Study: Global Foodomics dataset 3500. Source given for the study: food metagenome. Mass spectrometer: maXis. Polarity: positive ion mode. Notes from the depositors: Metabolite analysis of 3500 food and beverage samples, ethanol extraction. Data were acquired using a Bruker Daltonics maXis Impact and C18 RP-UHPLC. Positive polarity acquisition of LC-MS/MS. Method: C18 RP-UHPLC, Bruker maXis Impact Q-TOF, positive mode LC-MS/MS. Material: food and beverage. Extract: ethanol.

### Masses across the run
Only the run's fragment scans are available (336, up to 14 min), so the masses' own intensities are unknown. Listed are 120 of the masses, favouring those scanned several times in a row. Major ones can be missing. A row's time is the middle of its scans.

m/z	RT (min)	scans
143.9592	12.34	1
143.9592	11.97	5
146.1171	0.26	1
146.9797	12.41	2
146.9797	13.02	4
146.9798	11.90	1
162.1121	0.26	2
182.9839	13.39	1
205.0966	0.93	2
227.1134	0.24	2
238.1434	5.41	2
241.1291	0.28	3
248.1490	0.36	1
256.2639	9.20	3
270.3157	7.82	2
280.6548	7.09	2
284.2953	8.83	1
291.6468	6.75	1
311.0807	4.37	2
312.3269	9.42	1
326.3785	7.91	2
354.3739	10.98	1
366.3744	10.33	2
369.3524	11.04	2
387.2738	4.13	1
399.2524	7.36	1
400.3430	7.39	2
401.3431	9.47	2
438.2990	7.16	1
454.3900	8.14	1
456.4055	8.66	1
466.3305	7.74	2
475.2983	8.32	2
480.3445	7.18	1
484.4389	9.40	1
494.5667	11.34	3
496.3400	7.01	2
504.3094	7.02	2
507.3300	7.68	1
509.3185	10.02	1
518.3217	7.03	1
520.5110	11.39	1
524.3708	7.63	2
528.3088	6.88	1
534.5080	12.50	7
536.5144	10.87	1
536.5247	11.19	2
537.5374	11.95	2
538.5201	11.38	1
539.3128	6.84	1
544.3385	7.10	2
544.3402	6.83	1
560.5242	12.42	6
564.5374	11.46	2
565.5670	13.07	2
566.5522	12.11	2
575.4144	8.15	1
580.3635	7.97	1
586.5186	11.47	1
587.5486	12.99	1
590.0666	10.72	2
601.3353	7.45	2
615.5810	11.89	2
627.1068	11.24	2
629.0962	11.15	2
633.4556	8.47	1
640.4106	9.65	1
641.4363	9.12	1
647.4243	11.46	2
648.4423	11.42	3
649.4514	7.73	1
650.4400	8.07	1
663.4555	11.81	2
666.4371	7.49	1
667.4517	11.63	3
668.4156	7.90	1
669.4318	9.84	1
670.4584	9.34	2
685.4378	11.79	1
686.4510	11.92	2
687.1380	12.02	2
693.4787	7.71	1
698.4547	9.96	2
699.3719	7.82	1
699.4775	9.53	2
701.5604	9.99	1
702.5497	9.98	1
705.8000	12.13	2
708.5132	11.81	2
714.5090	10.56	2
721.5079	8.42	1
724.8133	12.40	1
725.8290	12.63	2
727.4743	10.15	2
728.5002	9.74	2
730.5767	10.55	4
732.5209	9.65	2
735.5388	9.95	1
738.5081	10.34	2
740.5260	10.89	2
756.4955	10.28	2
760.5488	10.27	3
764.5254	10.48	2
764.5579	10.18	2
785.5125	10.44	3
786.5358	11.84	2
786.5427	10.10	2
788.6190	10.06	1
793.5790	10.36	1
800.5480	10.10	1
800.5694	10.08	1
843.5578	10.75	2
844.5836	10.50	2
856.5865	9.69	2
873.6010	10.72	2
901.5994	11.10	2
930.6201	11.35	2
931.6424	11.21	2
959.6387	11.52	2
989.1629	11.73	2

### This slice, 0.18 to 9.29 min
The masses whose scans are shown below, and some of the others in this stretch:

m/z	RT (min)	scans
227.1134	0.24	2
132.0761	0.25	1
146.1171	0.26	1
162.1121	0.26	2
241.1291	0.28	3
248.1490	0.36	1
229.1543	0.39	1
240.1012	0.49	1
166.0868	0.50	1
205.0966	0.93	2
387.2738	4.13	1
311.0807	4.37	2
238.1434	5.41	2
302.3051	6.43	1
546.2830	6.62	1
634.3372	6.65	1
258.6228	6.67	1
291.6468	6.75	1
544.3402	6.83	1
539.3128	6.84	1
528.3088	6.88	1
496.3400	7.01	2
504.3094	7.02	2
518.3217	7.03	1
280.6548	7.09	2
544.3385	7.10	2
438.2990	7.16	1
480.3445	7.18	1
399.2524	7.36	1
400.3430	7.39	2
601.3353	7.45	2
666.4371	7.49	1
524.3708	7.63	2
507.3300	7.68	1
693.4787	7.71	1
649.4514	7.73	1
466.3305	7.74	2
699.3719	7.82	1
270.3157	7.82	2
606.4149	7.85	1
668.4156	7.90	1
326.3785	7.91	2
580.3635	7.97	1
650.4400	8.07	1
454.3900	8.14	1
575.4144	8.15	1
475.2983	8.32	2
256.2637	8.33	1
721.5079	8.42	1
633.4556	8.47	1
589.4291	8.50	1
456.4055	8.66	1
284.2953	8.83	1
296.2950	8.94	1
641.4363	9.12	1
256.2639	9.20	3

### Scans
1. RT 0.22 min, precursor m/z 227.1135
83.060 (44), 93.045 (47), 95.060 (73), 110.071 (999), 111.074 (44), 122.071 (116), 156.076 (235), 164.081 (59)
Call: Level 2: Carnosine | C9H14N4O3 | [M+H]+ | NCCC(O)=NC(Cc1cnc[nH]1)C(=O)O.
Annotated peaks: 83.060 = C4H7N2+ from *Cc1cnc[nH]1; 93.045 = C5H5N2+ loss of C4H10N2O3; 95.060 = C5H7N2+ loss of C4H8N2O3; 110.071 = C5H8N3+ histidine immonium; 122.071 = C6H8N3+ loss of C3H7NO3; 156.076 = C6H10N3O2+ loss of C3H5NO; 164.081 = C8H10N3O+ loss of CH5NO2

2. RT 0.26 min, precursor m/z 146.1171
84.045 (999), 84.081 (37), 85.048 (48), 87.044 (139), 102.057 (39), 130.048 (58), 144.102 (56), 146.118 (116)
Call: The ion is C7H16NO2+. (p = 1.00).
Annotated peaks: 84.045 = C4H6NO+; 87.044 = C4H7O2+ loss of C3H9N; 146.118 = C7H16NO2+ (precursor)

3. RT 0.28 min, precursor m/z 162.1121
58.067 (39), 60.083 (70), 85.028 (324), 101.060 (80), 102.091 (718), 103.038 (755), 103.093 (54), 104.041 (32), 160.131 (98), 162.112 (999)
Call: The ion is C7H16NO3+. (p = 1.00).
Annotated peaks: 85.028 = C4H5O2+; 101.060 = C5H9O2+ loss of C2H7NO; 102.091 = C5H12NO+ loss of C2H4O2; 103.038 = C4H7O3+ loss of C3H9N; 162.112 = C7H16NO3+ (precursor)

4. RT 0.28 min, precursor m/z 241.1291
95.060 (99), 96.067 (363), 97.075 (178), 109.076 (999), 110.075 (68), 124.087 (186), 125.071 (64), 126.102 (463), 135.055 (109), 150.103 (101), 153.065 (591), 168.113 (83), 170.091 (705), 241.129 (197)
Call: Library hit: Anserine; C10H16N4O3; [M+H]+; Cn1cncc1CC(N=C(O)CCN)C(=O)O. Stereochemistry is not determined. Belongs to Organic acids and derivatives / Peptidomimetics.
Annotated peaks: 95.060 = C5H7N2+ from *Cc1cncn1C; 97.075 = C5H9N2+ from *Cc1cncn1C; 109.076 = C6H9N2+ loss of C4H8N2O3; 124.087 = C6H10N3+ loss of C4H7NO3; 125.071 = C6H9N2O+ loss of C4H8N2O2; 126.102 = C6H12N3+ loss of C4H5NO3; 135.055 = C7H7N2O+ loss of C3H10N2O2; 150.103 = C8H12N3+ loss of C2H5NO3; 153.065 = C7H9N2O2+ from *C(Cc1cncn1C)C(=O)O; 168.113 = C8H14N3O+ loss of C2H3NO2; 170.091 = C7H12N3O2+ loss of C3H5NO; 241.129 = C10H17N4O3+ (precursor)

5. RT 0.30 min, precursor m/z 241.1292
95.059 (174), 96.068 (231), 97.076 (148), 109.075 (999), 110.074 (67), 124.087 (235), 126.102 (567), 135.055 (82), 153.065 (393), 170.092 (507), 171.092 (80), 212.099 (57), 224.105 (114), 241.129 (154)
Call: Putatively Anserine (C10H16N4O3, [M+H]+): Cn1cncc1CC(N=C(O)CCN)C(=O)O. Class: Organic acids and derivatives / Peptidomimetics.
Annotated peaks: 95.059 = C5H7N2+ from *Cc1cncn1C; 97.076 = C5H9N2+ from *Cc1cncn1C; 109.075 = C6H9N2+ loss of C4H8N2O3; 124.087 = C6H10N3+ loss of C4H7NO3; 126.102 = C6H12N3+ loss of C4H5NO3; 135.055 = C7H7N2O+ loss of C3H10N2O2; 153.065 = C7H9N2O2+ from *C(Cc1cncn1C)C(=O)O; 170.092 = C7H12N3O2+ loss of C3H5NO; 241.129 = C10H17N4O3+ (precursor)

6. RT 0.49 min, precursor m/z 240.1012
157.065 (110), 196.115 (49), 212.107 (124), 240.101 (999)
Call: The ion is C15H14NO2+. (p = 0.97).
Annotated peaks: 157.065 = C11H9O+ loss of C4H5NO; 212.107 = C14H14NO+ loss of CO; 240.101 = C15H14NO2+ (precursor)

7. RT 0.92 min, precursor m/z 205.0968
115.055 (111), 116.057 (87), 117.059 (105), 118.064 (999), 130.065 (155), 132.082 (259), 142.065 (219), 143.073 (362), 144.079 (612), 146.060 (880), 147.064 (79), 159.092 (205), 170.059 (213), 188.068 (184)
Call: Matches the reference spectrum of Tryptophan. Formula C11H12N2O2, ion [M+H]+, structure NC(Cc1c[nH]c2ccccc12)C(=O)O. Belongs to Organoheterocyclic compounds > Indoles and derivatives.
Annotated peaks: 115.055 = C9H7+ loss of C2H6N2O2; 118.064 = C8H8N+ from *c1c[nH]c2ccccc12; 130.065 = C9H8N+ indolylmethyl (quinolinium); 132.082 = C9H10N+ from *Cc1c[nH]c2ccccc12; 142.065 = C10H8N+ loss of CH5NO2; 144.079 = C10H10N+ loss of CH3NO2; 146.060 = C9H8NO+ loss of C2H5NO; 159.092 = C10H11N2+ tryptophan immonium; 170.059 = C11H8NO+ loss of H2O + NH3; 188.068 = C11H10NO2+ loss of NH3

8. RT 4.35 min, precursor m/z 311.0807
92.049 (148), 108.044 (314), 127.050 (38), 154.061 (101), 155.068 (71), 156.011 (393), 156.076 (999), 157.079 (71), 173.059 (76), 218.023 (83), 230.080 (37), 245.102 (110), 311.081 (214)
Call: [M+H]+ of C12H14N4O4S, probably Sulfadimethoxine, COc1cc(NS(=O)(=O)c2ccc(N)cc2)nc(OC)n1. (p = 0.79). Class: Benzene and substituted derivatives.
Possible structures for C12H14N4O4S [M+H]+ (probability): Sulfadimethoxine, COc1cc(NS(=O)(=O)c2ccc(N)cc2)nc(OC)n1: 0.79; sulphamoprine, COc1cc(OC)nc(NS(=O)(=O)c2ccc(N)cc2)n1: 0.09; Sulfadoxine, COc1ncnc(NS(=O)(=O)c2ccc(N)cc2)c1OC: 0.05; not listed: 0.07
Annotated peaks: 92.049 = C6H6N+ from *c1ccc(N)cc1; 108.044 = C6H6NO+; 154.061 = C6H8N3O2+ from *Nc1cc(OC)nc(OC)n1; 156.011 = C6H6NO2S+ from *S(=O)(=O)c1ccc(N)cc1; 156.076 = C6H10N3O2+ from *Nc1cc(OC)nc(OC)n1; 218.023 = C6H8N3O4S+ from *S(=O)(=O)Nc1cc(OC)nc(OC)n1; 245.102 = C12H13N4O2+ loss of H2O2S; 311.081 = C12H15N4O4S+ (precursor)

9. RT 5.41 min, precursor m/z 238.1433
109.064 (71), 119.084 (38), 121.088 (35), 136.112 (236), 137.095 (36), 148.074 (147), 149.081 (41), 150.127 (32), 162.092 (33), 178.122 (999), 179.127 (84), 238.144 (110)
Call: Likely formula C13H19NO3 ([M+H]+, ion C13H20NO3+). (p = 0.86).
Annotated peaks: 109.064 = C7H9O+ loss of C6H11NO2; 136.112 = C9H14N+ loss of C4H6O3; 148.074 = C9H10NO+ loss of C4H10O2; 178.122 = C11H16NO+ loss of C2H4O2; 238.144 = C13H20NO3+ (precursor)

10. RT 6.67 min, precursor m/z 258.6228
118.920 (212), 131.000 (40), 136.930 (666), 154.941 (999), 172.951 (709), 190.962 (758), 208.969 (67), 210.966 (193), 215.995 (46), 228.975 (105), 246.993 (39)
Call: Reads as inorganic or metal-containing ion. (p = 0.80)

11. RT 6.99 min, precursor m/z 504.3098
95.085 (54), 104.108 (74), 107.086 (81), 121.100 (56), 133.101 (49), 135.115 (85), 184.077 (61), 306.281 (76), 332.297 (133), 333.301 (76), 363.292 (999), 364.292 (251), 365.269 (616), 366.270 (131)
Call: The ion is C25H47NO7P+. (p = 1.00). Class: Glycerophospholipids.
Annotated peaks: 95.085 = C7H11+; 104.108 = C5H14NO+; 107.086 = C8H11+; 121.100 = C9H13+; 133.101 = C10H13+; 306.281 = C20H36NO+ loss of C5H11O6P; 332.297 = C22H38NO+ loss of C3H9O6P; 333.301 = C19H41O4+ loss of C6H6NO3P; 363.292 = C23H39O3+ loss of C2H8NO4P; 365.269 = C22H37O4+ loss of C3H10NO3P

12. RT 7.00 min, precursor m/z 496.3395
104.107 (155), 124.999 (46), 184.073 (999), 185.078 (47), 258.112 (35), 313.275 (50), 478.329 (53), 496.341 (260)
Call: LPC 16:0, C24H50NO7P, [M+H]+; lysophosphatidylcholine by its class-specific fragments. The spectrum gives chain length, not branching or attachment site.
Annotated peaks: 104.107 = C5H14NO+; 124.999 = C2H6O4P+; 478.329 = C24H49NO6P+ loss of H2O; 496.341 = C24H51NO7P+ (precursor)

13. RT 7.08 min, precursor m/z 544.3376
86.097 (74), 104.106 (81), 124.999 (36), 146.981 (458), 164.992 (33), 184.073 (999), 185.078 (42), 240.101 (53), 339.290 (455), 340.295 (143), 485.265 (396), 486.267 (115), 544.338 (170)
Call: The ion is C26H52NNaO7P+. (p = 0.95).
Annotated peaks: 86.097 = C5H12N+; 104.106 = C5H14NO+; 146.981 = C2H5NaO4P+; 339.290 = C21H39O3+; 485.265 = C23H43NaO7P+ loss of C3H9N; 544.338 = C26H52NNaO7P+ (precursor)

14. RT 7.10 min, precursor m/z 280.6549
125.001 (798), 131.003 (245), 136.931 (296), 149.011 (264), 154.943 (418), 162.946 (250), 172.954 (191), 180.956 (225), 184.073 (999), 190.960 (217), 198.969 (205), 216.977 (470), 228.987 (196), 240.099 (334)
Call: Reads as inorganic or metal-containing ion. This scan alone may not settle the call. (p = 0.72)

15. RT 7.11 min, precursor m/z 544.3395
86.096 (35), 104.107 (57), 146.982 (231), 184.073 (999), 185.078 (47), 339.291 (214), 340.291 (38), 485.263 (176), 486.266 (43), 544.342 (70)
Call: The ion is C26H52NNaO7P+. (p = 0.95). Class: Glycerophospholipids.
Annotated peaks: 104.107 = C5H14NO+; 146.982 = C2H5NaO4P+; 485.263 = C23H43NaO7P+ loss of C3H9N; 544.342 = C26H52NNaO7P+ (precursor)

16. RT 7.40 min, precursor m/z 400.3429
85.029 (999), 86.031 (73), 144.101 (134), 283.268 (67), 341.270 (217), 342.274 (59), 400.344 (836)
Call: Fragments are those of a acylcarnitine. Mass fits CAR 16:0, C23H45NO4, as [M+H]+.
Annotated peaks: 85.029 = C4H5O2+; 144.101 = C7H14NO2+; 341.270 = C20H37O4+ loss of C3H9N; 400.344 = C23H46NO4+ (precursor)

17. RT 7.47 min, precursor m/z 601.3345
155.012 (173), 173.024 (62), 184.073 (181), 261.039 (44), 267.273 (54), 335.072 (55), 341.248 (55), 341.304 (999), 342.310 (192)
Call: Probably LPI 18:0, C27H53O12P, as [M+H]+. (p = 0.76).
Annotated peaks: 261.039 = C13H9O6+; 335.072 = C9H20O11P+; 341.304 = C21H41O3+

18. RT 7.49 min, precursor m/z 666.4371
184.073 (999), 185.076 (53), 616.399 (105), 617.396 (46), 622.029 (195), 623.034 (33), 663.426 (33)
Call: Tentatively the lipid PC 25:1;O2 (C33H64NO10P, [M+H]+). (p = 0.81)

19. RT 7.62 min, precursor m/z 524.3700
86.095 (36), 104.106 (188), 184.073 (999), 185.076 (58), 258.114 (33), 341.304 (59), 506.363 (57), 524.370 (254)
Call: Fragments are those of a lysophosphatidylcholine. Mass fits LPC 18:0, C26H54NO7P, as [M+H]+.
Annotated peaks: 104.106 = C5H14NO+; 341.304 = C21H41O3+ loss of C5H14NO4P; 506.363 = C26H53NO6P+ loss of H2O; 524.370 = C26H55NO7P+ (precursor)

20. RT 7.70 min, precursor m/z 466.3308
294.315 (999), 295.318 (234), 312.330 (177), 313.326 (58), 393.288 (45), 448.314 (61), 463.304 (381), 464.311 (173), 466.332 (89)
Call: Likely formula C23H48NO6P ([M+H]+, ion C23H49NO6P+). (p = 0.94). Class: Glycerophospholipids.
Possible structures for C23H48NO6P [M+H]+ (probability): CCCCCCCCC=CCCCCCCCCNCCOP(=O)(O)OCC(O)CO (in silico): 0.09; not listed: 0.91
Annotated peaks: 294.315 = C20H40N+ loss of C3H9O6P; 448.314 = C23H47NO5P+ loss of H2O; 466.332 = C23H49NO6P+ (precursor)

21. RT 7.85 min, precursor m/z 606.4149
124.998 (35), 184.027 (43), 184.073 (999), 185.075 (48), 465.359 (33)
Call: Likely formula C31H60NO8P ([M+H]+, ion C31H61NO8P+). (p = 0.84)

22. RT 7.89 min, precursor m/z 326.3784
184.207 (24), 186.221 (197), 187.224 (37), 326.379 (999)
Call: [M]+ of C22H48N: Didecyl-dimethylammonium, CCCCCCCCCC[N+](C)(C)CCCCCCCCCC, or an isomer much like it. (p = 0.96).
Annotated peaks: 184.207 = C12H26N+ loss of C10H22; 186.221 = C12H28N+ loss of C10H20; 326.379 = C22H48N+ (precursor)

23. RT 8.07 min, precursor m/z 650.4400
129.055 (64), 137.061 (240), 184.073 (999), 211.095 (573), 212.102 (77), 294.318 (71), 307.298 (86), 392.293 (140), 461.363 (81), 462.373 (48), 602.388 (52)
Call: Likely formula C33H64NO9P ([M+H]+, ion C33H65NO9P+). (p = 0.91). Class: Glycerophospholipids.
Annotated peaks: 129.055 = C6H9O3+; 137.061 = C8H9O2+; 211.095 = C11H15O4+; 307.298 = C21H39O+; 392.293 = C20H43NO4P+

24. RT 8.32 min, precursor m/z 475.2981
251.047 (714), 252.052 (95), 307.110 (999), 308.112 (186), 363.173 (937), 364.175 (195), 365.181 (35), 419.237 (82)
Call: Likely formula C28H43O4P ([M+H]+, ion C28H44O4P+). (p = 0.90).
Annotated peaks: 307.110 = C16H20O4P+ loss of C12H24; 363.173 = C20H28O4P+ loss of C8H16; 419.237 = C24H36O4P+ loss of C4H8

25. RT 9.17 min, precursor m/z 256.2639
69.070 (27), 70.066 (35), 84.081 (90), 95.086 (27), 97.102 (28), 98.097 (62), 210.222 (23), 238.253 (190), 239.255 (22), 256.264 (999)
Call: Likely formula C16H33NO ([M+H]+, ion C16H34NO+). (p = 0.97).
Annotated peaks: 69.070 = C5H9+ loss of C11H25NO; 70.066 = C4H8N+ loss of C12H26O; 84.081 = C5H10N+ loss of C11H24O; 95.086 = C7H11+; 97.102 = C7H13+ loss of C9H21NO; 98.097 = C6H12N+ loss of C10H22O; 210.222 = C14H28N+ loss of C2H6O; 238.253 = C16H32N+ loss of H2O; 256.264 = C16H34NO+ (precursor)

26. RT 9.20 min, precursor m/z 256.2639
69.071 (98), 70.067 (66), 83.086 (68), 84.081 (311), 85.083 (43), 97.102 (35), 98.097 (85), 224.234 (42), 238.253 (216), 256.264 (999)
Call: The ion is C16H34NO+. (p = 1.00).
Annotated peaks: 69.071 = C5H9+ loss of C11H25NO; 83.086 = C6H11+ loss of C10H23NO; 84.081 = C5H10N+ loss of C11H24O; 97.102 = C7H13+ loss of C9H21NO; 98.097 = C6H12N+ loss of C10H22O; 238.253 = C16H32N+ loss of H2O; 256.264 = C16H34NO+ (precursor)

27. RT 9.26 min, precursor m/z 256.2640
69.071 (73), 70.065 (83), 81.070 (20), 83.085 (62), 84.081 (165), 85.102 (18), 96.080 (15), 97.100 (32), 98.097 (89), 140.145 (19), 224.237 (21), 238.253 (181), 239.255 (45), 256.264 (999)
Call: The ion is C16H34NO+. (p = 1.00).
Annotated peaks: 69.071 = C5H9+ loss of C11H25NO; 70.065 = C4H8N+ loss of C12H26O; 81.070 = C6H9+; 83.085 = C6H11+ loss of C10H23NO; 84.081 = C5H10N+ loss of C11H24O; 85.102 = C6H13+ loss of C10H21NO; 96.080 = C6H10N+; 97.100 = C7H13+ loss of C9H21NO; 98.097 = C6H12N+ loss of C10H22O; 224.237 = C15H30N+ loss of CH4O; 238.253 = C16H32N+ loss of H2O; 256.264 = C16H34NO+ (precursor)

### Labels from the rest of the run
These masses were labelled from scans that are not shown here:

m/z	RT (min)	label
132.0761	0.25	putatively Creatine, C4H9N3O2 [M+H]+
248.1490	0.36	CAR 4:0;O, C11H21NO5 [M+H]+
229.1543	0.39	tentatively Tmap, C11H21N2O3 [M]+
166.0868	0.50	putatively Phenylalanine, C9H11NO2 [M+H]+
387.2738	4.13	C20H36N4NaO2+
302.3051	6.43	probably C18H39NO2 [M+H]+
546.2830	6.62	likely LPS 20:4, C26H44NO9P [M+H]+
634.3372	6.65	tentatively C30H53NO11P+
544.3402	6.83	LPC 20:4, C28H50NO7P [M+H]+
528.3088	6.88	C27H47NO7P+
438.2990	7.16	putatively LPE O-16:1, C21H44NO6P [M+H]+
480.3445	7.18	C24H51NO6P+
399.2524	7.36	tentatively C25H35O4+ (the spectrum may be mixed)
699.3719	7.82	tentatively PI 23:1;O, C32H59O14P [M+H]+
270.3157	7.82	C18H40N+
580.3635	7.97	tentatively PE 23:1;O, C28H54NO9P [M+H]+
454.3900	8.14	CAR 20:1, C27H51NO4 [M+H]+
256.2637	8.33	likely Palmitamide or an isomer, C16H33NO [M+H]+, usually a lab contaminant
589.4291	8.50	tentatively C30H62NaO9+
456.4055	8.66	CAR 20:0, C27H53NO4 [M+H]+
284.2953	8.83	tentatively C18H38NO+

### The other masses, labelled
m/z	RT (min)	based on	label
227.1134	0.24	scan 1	putatively Carnosine, C9H14N4O3 [M+H]+
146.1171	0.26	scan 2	C7H16NO2+
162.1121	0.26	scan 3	C7H16NO3+
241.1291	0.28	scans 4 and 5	putatively Anserine, C10H16N4O3 [M+H]+
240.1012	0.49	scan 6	C15H14NO2+
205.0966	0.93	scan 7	putatively Tryptophan, C11H12N2O2 [M+H]+
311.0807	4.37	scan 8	likely Sulfadimethoxine, C12H14N4O4S [M+H]+, often an added standard
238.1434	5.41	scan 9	probably C13H19NO3 [M+H]+
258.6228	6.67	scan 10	probably an inorganic or metal-containing ion
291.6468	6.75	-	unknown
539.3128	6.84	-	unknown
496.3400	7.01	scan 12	LPC 16:0, C24H50NO7P [M+H]+
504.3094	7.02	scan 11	C25H47NO7P+
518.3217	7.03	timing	probably [M+Na]+ of the molecule that gives 496.3400 (LPC 16:0)
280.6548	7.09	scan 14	probably an inorganic or metal-containing ion
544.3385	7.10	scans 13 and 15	C26H52NNaO7P+
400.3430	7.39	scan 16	CAR 16:0, C23H45NO4 [M+H]+
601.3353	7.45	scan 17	likely LPI 18:0, C27H53O12P [M+H]+
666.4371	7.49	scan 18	tentatively PC 25:1;O2, C33H64NO10P [M+H]+
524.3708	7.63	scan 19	LPC 18:0, C26H54NO7P [M+H]+
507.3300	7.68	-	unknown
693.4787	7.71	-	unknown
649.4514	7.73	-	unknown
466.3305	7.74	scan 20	probably C23H48NO6P [M+H]+
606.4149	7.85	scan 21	probably C31H60NO8P [M+H]+
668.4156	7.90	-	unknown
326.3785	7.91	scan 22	Didecyl-dimethylammonium or an isomer, C22H48N [M]+, usually a lab contaminant
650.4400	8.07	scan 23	probably C33H64NO9P [M+H]+
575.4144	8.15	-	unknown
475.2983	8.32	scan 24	probably C28H43O4P [M+H]+
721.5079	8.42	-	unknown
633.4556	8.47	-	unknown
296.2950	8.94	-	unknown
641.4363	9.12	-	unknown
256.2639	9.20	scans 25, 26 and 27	probably C16H33NO [M+H]+

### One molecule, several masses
- At 7.01 min, 2 masses probably come from one molecule, LPC 16:0 (C24H50NO7P): 496.3400 [M+H]+ and 518.3217 [M+Na]+.